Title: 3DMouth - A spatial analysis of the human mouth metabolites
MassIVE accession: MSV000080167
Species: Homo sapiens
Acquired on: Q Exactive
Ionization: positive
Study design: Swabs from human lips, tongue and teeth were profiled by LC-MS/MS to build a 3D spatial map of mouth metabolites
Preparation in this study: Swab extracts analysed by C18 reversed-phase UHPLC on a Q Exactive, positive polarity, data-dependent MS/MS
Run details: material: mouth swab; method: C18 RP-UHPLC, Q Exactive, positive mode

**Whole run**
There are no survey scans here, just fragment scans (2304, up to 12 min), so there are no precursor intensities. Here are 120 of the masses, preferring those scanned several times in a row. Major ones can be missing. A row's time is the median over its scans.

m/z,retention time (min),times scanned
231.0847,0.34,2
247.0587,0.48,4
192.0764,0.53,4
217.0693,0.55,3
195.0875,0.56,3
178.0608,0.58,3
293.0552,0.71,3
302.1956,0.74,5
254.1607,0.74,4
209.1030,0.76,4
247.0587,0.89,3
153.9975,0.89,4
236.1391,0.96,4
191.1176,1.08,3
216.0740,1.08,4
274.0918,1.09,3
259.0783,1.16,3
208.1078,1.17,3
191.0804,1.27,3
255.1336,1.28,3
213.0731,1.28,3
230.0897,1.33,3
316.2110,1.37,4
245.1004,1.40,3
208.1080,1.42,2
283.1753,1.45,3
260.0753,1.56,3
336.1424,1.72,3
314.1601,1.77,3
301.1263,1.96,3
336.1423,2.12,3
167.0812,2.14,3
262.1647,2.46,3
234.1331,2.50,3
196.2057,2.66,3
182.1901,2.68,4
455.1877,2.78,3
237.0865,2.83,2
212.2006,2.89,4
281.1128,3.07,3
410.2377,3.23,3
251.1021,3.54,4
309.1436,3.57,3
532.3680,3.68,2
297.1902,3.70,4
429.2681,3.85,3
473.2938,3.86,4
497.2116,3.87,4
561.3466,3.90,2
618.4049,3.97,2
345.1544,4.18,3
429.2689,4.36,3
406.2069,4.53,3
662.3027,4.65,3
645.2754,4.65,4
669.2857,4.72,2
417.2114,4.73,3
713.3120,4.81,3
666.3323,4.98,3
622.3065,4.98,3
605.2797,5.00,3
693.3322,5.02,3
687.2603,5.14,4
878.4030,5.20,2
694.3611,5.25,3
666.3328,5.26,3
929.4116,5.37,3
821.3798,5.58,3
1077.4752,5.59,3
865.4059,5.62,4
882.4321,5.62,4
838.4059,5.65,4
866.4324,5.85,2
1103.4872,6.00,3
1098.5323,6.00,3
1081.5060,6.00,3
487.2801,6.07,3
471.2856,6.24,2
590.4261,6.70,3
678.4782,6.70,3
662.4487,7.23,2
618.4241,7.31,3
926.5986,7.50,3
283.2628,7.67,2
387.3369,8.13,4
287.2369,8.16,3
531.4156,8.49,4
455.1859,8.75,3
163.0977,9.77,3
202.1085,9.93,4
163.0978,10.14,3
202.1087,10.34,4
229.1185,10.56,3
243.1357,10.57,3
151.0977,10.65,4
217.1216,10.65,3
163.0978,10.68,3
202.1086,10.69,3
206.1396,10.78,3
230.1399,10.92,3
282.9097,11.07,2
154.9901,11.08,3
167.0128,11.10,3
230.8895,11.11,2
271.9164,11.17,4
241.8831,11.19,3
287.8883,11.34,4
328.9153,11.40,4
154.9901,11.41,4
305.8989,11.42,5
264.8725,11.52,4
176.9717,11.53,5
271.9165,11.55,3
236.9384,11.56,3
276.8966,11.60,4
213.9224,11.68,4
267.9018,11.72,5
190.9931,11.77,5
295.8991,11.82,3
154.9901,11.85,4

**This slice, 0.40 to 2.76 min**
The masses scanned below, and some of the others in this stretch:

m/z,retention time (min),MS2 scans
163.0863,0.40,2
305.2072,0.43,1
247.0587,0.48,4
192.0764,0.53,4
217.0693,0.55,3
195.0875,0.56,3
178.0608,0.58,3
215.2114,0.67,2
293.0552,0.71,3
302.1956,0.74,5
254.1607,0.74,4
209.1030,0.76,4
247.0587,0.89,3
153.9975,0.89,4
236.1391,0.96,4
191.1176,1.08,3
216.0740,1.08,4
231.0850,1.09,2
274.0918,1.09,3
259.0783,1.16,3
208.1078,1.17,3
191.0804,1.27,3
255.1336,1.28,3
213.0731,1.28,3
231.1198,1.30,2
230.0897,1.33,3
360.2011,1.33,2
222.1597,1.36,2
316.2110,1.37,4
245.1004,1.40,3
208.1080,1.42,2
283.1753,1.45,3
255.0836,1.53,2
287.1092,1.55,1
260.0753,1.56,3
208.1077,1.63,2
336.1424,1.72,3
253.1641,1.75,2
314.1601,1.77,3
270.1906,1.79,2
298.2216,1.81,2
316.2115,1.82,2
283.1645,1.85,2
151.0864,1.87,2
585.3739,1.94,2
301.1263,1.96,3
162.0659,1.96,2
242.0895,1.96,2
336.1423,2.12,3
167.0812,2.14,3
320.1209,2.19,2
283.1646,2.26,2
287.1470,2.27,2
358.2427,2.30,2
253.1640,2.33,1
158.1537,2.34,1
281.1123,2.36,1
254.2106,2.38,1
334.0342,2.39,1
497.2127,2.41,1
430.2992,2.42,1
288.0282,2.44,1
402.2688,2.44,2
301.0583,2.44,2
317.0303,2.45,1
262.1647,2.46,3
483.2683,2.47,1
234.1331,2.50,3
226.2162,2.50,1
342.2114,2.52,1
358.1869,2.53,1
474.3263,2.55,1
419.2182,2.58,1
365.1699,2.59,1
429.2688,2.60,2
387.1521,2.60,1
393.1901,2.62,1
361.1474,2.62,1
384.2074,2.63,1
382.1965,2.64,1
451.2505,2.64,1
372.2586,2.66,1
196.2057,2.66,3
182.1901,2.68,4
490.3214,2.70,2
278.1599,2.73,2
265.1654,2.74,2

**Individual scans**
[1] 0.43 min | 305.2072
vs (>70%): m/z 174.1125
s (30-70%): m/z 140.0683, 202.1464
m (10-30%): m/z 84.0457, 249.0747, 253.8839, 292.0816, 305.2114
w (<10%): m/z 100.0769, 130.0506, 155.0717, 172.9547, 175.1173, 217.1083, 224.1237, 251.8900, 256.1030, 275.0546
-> Small ions: 130.0506 C5H8NO3+, 84.0457 C4H6NO+. Possible markers: 84.0457 (glutamate or glutamine fragment). No confident formula. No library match.

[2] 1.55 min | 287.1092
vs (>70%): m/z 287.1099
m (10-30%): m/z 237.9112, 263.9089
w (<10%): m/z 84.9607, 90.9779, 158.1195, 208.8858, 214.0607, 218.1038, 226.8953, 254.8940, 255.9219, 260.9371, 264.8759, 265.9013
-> Reads as inorganic or metal-containing ion.

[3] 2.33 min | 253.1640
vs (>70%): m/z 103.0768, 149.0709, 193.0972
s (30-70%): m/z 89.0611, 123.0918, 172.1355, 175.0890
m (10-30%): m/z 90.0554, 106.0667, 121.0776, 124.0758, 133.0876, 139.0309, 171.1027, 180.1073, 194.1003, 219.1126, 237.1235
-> C11H25O6+; most likely C11H24O6 as [M+H]+. No structure assigned. Much of the strong signal is not assigned to this ion.

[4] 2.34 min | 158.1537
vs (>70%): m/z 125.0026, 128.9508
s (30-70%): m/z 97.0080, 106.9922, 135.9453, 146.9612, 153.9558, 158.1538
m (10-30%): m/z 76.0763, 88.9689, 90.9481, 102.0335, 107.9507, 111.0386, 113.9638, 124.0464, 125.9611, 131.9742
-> C9H20NO+; most likely C9H19NO as [M+H]+. No structure assigned. Much of the strong signal is not assigned to this ion.

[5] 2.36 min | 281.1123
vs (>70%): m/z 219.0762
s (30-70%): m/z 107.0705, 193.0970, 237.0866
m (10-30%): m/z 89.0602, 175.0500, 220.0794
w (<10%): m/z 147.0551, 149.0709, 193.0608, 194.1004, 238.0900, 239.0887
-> Small ions: 107.0705 C4H11O3+, 89.0602 C4H9O2+. Possible markers: 89.0602 (polyethylene glycol unit). Candidate ion formulas, none certain: C13H17N2O5+ 0.39. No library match.

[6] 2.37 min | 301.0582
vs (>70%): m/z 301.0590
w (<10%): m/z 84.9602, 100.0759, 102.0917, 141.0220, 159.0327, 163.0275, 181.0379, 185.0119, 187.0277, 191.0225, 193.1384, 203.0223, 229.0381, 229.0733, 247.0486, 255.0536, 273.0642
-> Reads as metal adduct ion.

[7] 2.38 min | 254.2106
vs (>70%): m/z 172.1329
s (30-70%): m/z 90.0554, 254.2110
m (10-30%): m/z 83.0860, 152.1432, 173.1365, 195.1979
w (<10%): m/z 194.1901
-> Best ion formula, uncertain: C15H28NO2+.

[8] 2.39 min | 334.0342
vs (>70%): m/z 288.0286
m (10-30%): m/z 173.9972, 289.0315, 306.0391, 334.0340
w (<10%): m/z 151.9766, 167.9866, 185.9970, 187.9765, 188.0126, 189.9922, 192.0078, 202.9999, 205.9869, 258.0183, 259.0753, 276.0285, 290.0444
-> Reads as iron adduct ion (FeC11H18O8+).

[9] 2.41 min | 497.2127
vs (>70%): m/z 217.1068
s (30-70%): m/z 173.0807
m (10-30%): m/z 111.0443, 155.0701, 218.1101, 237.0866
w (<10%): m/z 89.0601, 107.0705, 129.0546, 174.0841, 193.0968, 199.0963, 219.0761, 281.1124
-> Reads as magnesium adduct ion (MgC17H37N4O9S+). A better scan would help confirm this.

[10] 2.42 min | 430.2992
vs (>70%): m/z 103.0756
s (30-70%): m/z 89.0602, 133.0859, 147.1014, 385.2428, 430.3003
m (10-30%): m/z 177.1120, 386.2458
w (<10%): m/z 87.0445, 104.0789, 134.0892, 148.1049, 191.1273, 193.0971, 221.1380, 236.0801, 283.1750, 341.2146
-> Precursor loses C2H7N to 385.2428. Small ions: 89.0602 C4H9O2+. Possible markers: 89.0602 (polyethylene glycol unit). No confident formula. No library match.

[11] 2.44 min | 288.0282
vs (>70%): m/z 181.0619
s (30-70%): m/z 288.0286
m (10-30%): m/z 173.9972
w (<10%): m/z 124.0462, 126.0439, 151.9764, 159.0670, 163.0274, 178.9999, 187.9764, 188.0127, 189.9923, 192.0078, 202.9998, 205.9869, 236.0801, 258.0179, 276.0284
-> Candidate ion formulas, none certain: C9H10N3O6S+ 0.51. The first would be C9H9N3O6S as [M+H]+. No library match.

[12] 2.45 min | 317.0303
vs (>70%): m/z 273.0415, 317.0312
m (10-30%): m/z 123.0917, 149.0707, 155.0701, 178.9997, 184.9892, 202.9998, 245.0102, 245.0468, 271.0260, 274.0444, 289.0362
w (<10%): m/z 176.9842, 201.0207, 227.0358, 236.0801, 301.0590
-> Precursor loses CO to 289.0362, CO2 to 273.0415, CH2O2 to 271.0260, C5H8O4 to 184.9892. No confident formula. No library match.

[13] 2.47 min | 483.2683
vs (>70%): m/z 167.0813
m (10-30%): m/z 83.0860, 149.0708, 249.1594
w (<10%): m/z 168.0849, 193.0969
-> Small ions: 83.0860 C6H11+. Candidate ion formulas, none certain: C28H39N2O3S+ 0.13. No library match.

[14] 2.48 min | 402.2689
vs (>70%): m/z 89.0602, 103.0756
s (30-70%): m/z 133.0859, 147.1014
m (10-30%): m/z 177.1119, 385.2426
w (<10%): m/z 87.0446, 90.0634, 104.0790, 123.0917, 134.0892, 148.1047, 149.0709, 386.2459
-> Precursor loses NH3 to 385.2426. Likely COCCOCCOCCOCCOCCOCCOCCOCCO (C17H36O9, [M+NH4]+). Class: Organooxygen compounds.
Structure candidates for C17H36O9 [M+NH4]+, most likely first: 77% COCCOCCOCCOCCOCCOCCOCCOCCO | 23% none of these

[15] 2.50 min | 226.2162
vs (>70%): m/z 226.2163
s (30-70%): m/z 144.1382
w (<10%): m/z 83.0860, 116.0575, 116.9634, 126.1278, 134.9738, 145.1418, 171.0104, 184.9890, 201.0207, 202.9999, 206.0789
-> C14H28NO+; most likely C14H27NO as [M+H]+. No structure assigned.
Structure candidates for C14H27NO [M+H]+, most likely first: 27% 2-(dicyclohexylamino)ethanol, OCCN(C1CCCCC1)C1CCCCC1 | 5% N-cyclohexyloctanamide, CCCCCCCC(=O)NC1CCCCC1 | 68% none of these

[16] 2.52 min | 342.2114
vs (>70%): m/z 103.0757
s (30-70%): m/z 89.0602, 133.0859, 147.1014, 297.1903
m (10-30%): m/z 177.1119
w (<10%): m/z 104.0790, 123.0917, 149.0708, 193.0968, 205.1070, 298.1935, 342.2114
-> Precursor loses CH3NO to 297.1903. [M+NH4]+ of C14H28O8; a weak lead is COCCOCCOCCOCCOCCOCCOC=O or something close to it.
Structure candidates for C14H28O8 [M+NH4]+, most likely first: 33% COCCOCCOCCOCCOCCOCCOC=O | 67% none of these

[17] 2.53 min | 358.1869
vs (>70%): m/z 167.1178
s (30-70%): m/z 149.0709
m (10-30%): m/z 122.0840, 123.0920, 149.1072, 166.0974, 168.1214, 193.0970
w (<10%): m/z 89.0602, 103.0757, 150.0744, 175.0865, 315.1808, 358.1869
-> C18H24N5O3+; most likely C18H23N5O3 as [M+H]+. No structure assigned.

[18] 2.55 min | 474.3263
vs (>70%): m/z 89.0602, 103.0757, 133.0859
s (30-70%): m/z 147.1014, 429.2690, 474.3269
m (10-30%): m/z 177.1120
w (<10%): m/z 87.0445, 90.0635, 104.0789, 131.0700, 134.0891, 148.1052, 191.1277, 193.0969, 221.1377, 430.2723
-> Precursor loses C2H7N to 429.2690. C21H48NO10+; most likely C21H44O10 as [M+NH4]+. No structure assigned. Class: Organooxygen compounds. A better scan would help confirm this.

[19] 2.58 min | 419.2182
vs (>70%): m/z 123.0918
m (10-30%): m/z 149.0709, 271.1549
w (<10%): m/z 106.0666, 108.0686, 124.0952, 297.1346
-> [M+H]+ of C23H26N6O2; a weak lead is Cc1ccc(NC(=O)NC(C)c2ccccn2)cc1NC(=O)NC(C)c1ccccn1 or something close to it. Class: Benzene and substituted derivatives.

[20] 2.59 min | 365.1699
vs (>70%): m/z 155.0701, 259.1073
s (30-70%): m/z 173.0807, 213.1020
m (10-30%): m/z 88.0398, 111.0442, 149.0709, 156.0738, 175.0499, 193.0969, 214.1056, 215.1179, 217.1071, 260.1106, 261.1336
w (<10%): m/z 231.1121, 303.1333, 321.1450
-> Small ions: 88.0398 C3H6NO2+. No confident formula. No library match.

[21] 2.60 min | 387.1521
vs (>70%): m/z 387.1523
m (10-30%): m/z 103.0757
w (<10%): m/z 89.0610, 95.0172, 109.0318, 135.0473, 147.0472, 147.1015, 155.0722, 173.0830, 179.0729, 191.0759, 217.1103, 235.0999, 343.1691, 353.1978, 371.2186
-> Best ion formula, uncertain: C18H24N2NaO6+. This ion alone may not settle the call.

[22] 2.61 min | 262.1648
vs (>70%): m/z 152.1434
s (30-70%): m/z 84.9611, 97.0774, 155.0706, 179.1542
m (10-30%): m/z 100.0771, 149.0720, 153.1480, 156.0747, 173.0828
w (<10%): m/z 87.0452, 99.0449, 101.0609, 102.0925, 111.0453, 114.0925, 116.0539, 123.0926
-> Best ion formula, uncertain: C12H24NO5+.

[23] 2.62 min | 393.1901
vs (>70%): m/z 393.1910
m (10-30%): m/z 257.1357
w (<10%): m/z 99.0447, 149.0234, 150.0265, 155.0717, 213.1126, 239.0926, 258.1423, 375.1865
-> Best ion formula, uncertain: C16H34KO8+. This ion alone may not settle the call.

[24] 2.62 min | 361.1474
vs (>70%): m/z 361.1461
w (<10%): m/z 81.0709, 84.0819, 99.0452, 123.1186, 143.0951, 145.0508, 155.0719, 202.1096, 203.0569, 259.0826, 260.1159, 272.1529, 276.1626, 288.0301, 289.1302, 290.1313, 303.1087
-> Small ions: 123.1186 C9H15+, 84.0819 C5H10N+, 81.0709 C6H9+. No confident formula. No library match.

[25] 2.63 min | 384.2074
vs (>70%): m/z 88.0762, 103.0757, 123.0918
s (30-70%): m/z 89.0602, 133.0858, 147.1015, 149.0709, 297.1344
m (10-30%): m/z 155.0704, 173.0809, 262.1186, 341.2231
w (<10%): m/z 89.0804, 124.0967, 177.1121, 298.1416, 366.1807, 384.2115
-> Small ions: 89.0602 C4H9O2+, 88.0762 C4H10NO+. Possible markers: 89.0602 (polyethylene glycol unit). No confident formula. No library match.

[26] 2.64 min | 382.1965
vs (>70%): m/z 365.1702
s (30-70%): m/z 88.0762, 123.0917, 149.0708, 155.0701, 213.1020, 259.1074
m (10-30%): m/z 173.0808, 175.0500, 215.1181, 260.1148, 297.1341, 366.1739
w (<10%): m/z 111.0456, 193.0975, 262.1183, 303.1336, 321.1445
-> Precursor loses NH3 to 365.1702. Best ion formula, uncertain: C18H28N3O6+. This ion alone may not settle the call.

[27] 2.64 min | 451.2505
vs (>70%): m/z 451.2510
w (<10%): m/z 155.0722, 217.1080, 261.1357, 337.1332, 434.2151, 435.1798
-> Ion formula C19H40NaO10+; adduct and structure open. This ion alone may not settle the call.

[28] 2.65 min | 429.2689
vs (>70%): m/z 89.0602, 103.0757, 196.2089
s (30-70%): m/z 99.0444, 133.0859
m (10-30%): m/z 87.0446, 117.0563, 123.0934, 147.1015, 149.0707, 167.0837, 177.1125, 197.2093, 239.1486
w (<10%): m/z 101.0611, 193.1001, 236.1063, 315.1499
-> Best ion formula, uncertain: C19H41O10+.

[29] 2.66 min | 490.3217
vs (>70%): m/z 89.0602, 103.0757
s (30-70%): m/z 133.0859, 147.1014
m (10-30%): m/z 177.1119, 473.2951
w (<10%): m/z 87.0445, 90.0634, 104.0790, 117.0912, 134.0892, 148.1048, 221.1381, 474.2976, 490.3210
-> Precursor loses NH3 to 473.2951. Likely COCCOCCOCCOCCOCCOCCOCCOCCOCCOCCO (C21H44O11, [M+NH4]+). Class: Organooxygen compounds.
Structure candidates for C21H44O11 [M+NH4]+, most likely first: 75% COCCOCCOCCOCCOCCOCCOCCOCCOCCOCCO | 25% none of these

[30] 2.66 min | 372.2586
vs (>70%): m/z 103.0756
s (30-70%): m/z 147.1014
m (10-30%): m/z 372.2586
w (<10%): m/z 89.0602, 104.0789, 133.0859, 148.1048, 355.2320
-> Likely COCCOCCOCCOCCOCCOCCOCCOC (C16H34O8, [M+NH4]+). Class: Organooxygen compounds.
Structure candidates for C16H34O8 [M+NH4]+, most likely first: 80% COCCOCCOCCOCCOCCOCCOCCOC | 20% none of these

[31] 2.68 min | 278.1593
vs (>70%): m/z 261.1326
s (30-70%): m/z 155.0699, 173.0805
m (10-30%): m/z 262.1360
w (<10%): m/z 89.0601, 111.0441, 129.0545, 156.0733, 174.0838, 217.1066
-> Precursor loses NH3 to 261.1326. [M+NH4]+ of C12H20O6; best candidate, uncertain: 1,4,7,10-tetraoxacyclohexadecane-11,16-dione, O=C1CCCCC(=O)OCCOCCOCCO1.
Structure candidates for C12H20O6 [M+NH4]+, most likely first: 61% 1,4,7,10-tetraoxacyclohexadecane-11,16-dione, O=C1CCCCC(=O)OCCOCCOCCO1 | 39% none of these

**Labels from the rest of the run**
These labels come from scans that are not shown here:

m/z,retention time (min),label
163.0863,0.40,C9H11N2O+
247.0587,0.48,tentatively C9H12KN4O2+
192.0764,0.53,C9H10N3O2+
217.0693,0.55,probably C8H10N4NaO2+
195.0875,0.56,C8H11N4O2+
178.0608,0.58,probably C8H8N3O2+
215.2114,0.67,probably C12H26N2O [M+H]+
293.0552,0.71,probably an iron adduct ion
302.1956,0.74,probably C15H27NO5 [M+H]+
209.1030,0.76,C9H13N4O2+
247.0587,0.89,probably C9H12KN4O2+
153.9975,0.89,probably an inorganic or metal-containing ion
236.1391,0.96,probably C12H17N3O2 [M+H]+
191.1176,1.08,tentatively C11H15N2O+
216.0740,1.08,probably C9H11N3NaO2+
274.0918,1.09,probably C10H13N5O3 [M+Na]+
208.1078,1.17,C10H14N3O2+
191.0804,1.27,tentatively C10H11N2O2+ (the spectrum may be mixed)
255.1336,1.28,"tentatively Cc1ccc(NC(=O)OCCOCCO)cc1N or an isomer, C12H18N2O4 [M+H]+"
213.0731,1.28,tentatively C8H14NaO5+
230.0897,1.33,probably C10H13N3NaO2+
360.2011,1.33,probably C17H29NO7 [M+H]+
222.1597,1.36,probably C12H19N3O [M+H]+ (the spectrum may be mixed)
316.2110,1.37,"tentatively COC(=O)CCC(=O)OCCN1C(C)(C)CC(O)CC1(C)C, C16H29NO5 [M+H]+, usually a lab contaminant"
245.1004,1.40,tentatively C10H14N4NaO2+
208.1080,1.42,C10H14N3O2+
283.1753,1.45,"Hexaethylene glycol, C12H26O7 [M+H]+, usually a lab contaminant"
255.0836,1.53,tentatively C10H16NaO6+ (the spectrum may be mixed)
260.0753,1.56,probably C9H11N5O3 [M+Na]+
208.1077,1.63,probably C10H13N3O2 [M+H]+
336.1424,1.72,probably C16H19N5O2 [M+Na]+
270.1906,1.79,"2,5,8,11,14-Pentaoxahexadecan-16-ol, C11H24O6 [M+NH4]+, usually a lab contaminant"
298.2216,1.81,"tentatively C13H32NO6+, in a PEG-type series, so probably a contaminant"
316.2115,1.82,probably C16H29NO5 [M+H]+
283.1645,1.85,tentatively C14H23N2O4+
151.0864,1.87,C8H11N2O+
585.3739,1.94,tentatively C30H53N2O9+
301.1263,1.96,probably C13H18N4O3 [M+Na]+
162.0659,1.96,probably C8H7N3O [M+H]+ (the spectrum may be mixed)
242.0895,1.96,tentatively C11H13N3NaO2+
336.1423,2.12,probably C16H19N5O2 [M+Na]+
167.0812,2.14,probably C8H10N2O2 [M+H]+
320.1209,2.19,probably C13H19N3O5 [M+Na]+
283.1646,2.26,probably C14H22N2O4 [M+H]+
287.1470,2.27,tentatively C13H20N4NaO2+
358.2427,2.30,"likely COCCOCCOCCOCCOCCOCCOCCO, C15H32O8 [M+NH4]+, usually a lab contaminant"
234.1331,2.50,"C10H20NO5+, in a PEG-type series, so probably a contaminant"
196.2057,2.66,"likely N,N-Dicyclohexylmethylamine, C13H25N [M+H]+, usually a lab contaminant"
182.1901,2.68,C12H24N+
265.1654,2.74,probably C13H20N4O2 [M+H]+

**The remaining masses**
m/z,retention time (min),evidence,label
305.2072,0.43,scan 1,unknown
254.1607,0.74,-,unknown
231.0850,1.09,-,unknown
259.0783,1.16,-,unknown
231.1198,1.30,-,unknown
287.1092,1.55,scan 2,probably an inorganic or metal-containing ion
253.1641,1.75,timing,"probably [M+H]+ of the molecule that gives 270.1906 (2,5,8,11,14-Pentaoxahexadecan-16-ol), usually a lab contaminant"
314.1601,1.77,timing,probably [M+H]+ of the molecule that gives 336.1424 (C16H19N5O2)
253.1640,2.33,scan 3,probably C11H24O6 [M+H]+ (the spectrum may be mixed)
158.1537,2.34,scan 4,probably C9H19NO [M+H]+ (the spectrum may be mixed)
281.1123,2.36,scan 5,unknown
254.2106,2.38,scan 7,tentatively C15H28NO2+
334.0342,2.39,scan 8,probably an iron adduct ion
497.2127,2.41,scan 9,probably a magnesium adduct ion
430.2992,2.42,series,"probably an ethoxylated polymer, one of a series 44.026 Da apart in neutral mass"
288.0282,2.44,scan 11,unknown
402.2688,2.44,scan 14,"likely COCCOCCOCCOCCOCCOCCOCCOCCO, C17H36O9 [M+NH4]+, usually a lab contaminant"
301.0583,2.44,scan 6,probably a metal adduct ion
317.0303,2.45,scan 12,unknown
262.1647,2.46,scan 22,"tentatively C12H24NO5+, in a PEG-type series, so probably a contaminant"
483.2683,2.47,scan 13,unknown
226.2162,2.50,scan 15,probably C14H27NO [M+H]+
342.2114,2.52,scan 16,"tentatively COCCOCCOCCOCCOCCOCCOC=O or an isomer, C14H28O8 [M+NH4]+, usually a lab contaminant"
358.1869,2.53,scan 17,probably C18H23N5O3 [M+H]+
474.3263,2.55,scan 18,"probably C21H44O10 [M+NH4]+, in a PEG-type series, so probably a contaminant"
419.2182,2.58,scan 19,"tentatively Cc1ccc(NC(=O)NC(C)c2ccccn2)cc1NC(=O)NC(C)c1ccccn1 or an isomer, C23H26N6O2 [M+H]+"
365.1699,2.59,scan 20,unknown
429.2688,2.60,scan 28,"tentatively C19H41O10+, in a PEG-type series, so probably a contaminant"
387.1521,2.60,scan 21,tentatively C18H24N2NaO6+
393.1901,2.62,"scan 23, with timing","probably [M+K]+ of the molecule that gives 372.2586 (likely COCCOCCOCCOCCOCCOCCOCCOC), usually a lab contaminant"
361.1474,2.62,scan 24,unknown
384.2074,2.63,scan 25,unknown
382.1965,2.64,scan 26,tentatively C18H28N3O6+
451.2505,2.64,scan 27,probably C19H40NaO10+
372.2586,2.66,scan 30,"likely COCCOCCOCCOCCOCCOCCOCCOC, C16H34O8 [M+NH4]+, usually a lab contaminant"
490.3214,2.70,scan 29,"likely COCCOCCOCCOCCOCCOCCOCCOCCOCCOCCO, C21H44O11 [M+NH4]+, usually a lab contaminant"
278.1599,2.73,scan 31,"tentatively 1,4,7,10-tetraoxacyclohexadecane-11,16-dione, C12H20O6 [M+NH4]+, usually a lab contaminant"

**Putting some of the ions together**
- At 1.72 min, 2 masses probably come from one molecule, C16H19N5O2: 336.1424 [M+Na]+ and 314.1601 [M+H]+.
- At 1.79 min, 2 masses probably come from one molecule, 2,5,8,11,14-Pentaoxahexadecan-16-ol (C11H24O6), usually a lab contaminant: 270.1906 [M+NH4]+ and 253.1641 [M+H]+.
- At 2.66 min, 2 masses probably come from one molecule, likely COCCOCCOCCOCCOCCOCCOCCOC (C16H34O8), usually a lab contaminant: 372.2586 [M+NH4]+ and 393.1901 [M+K]+.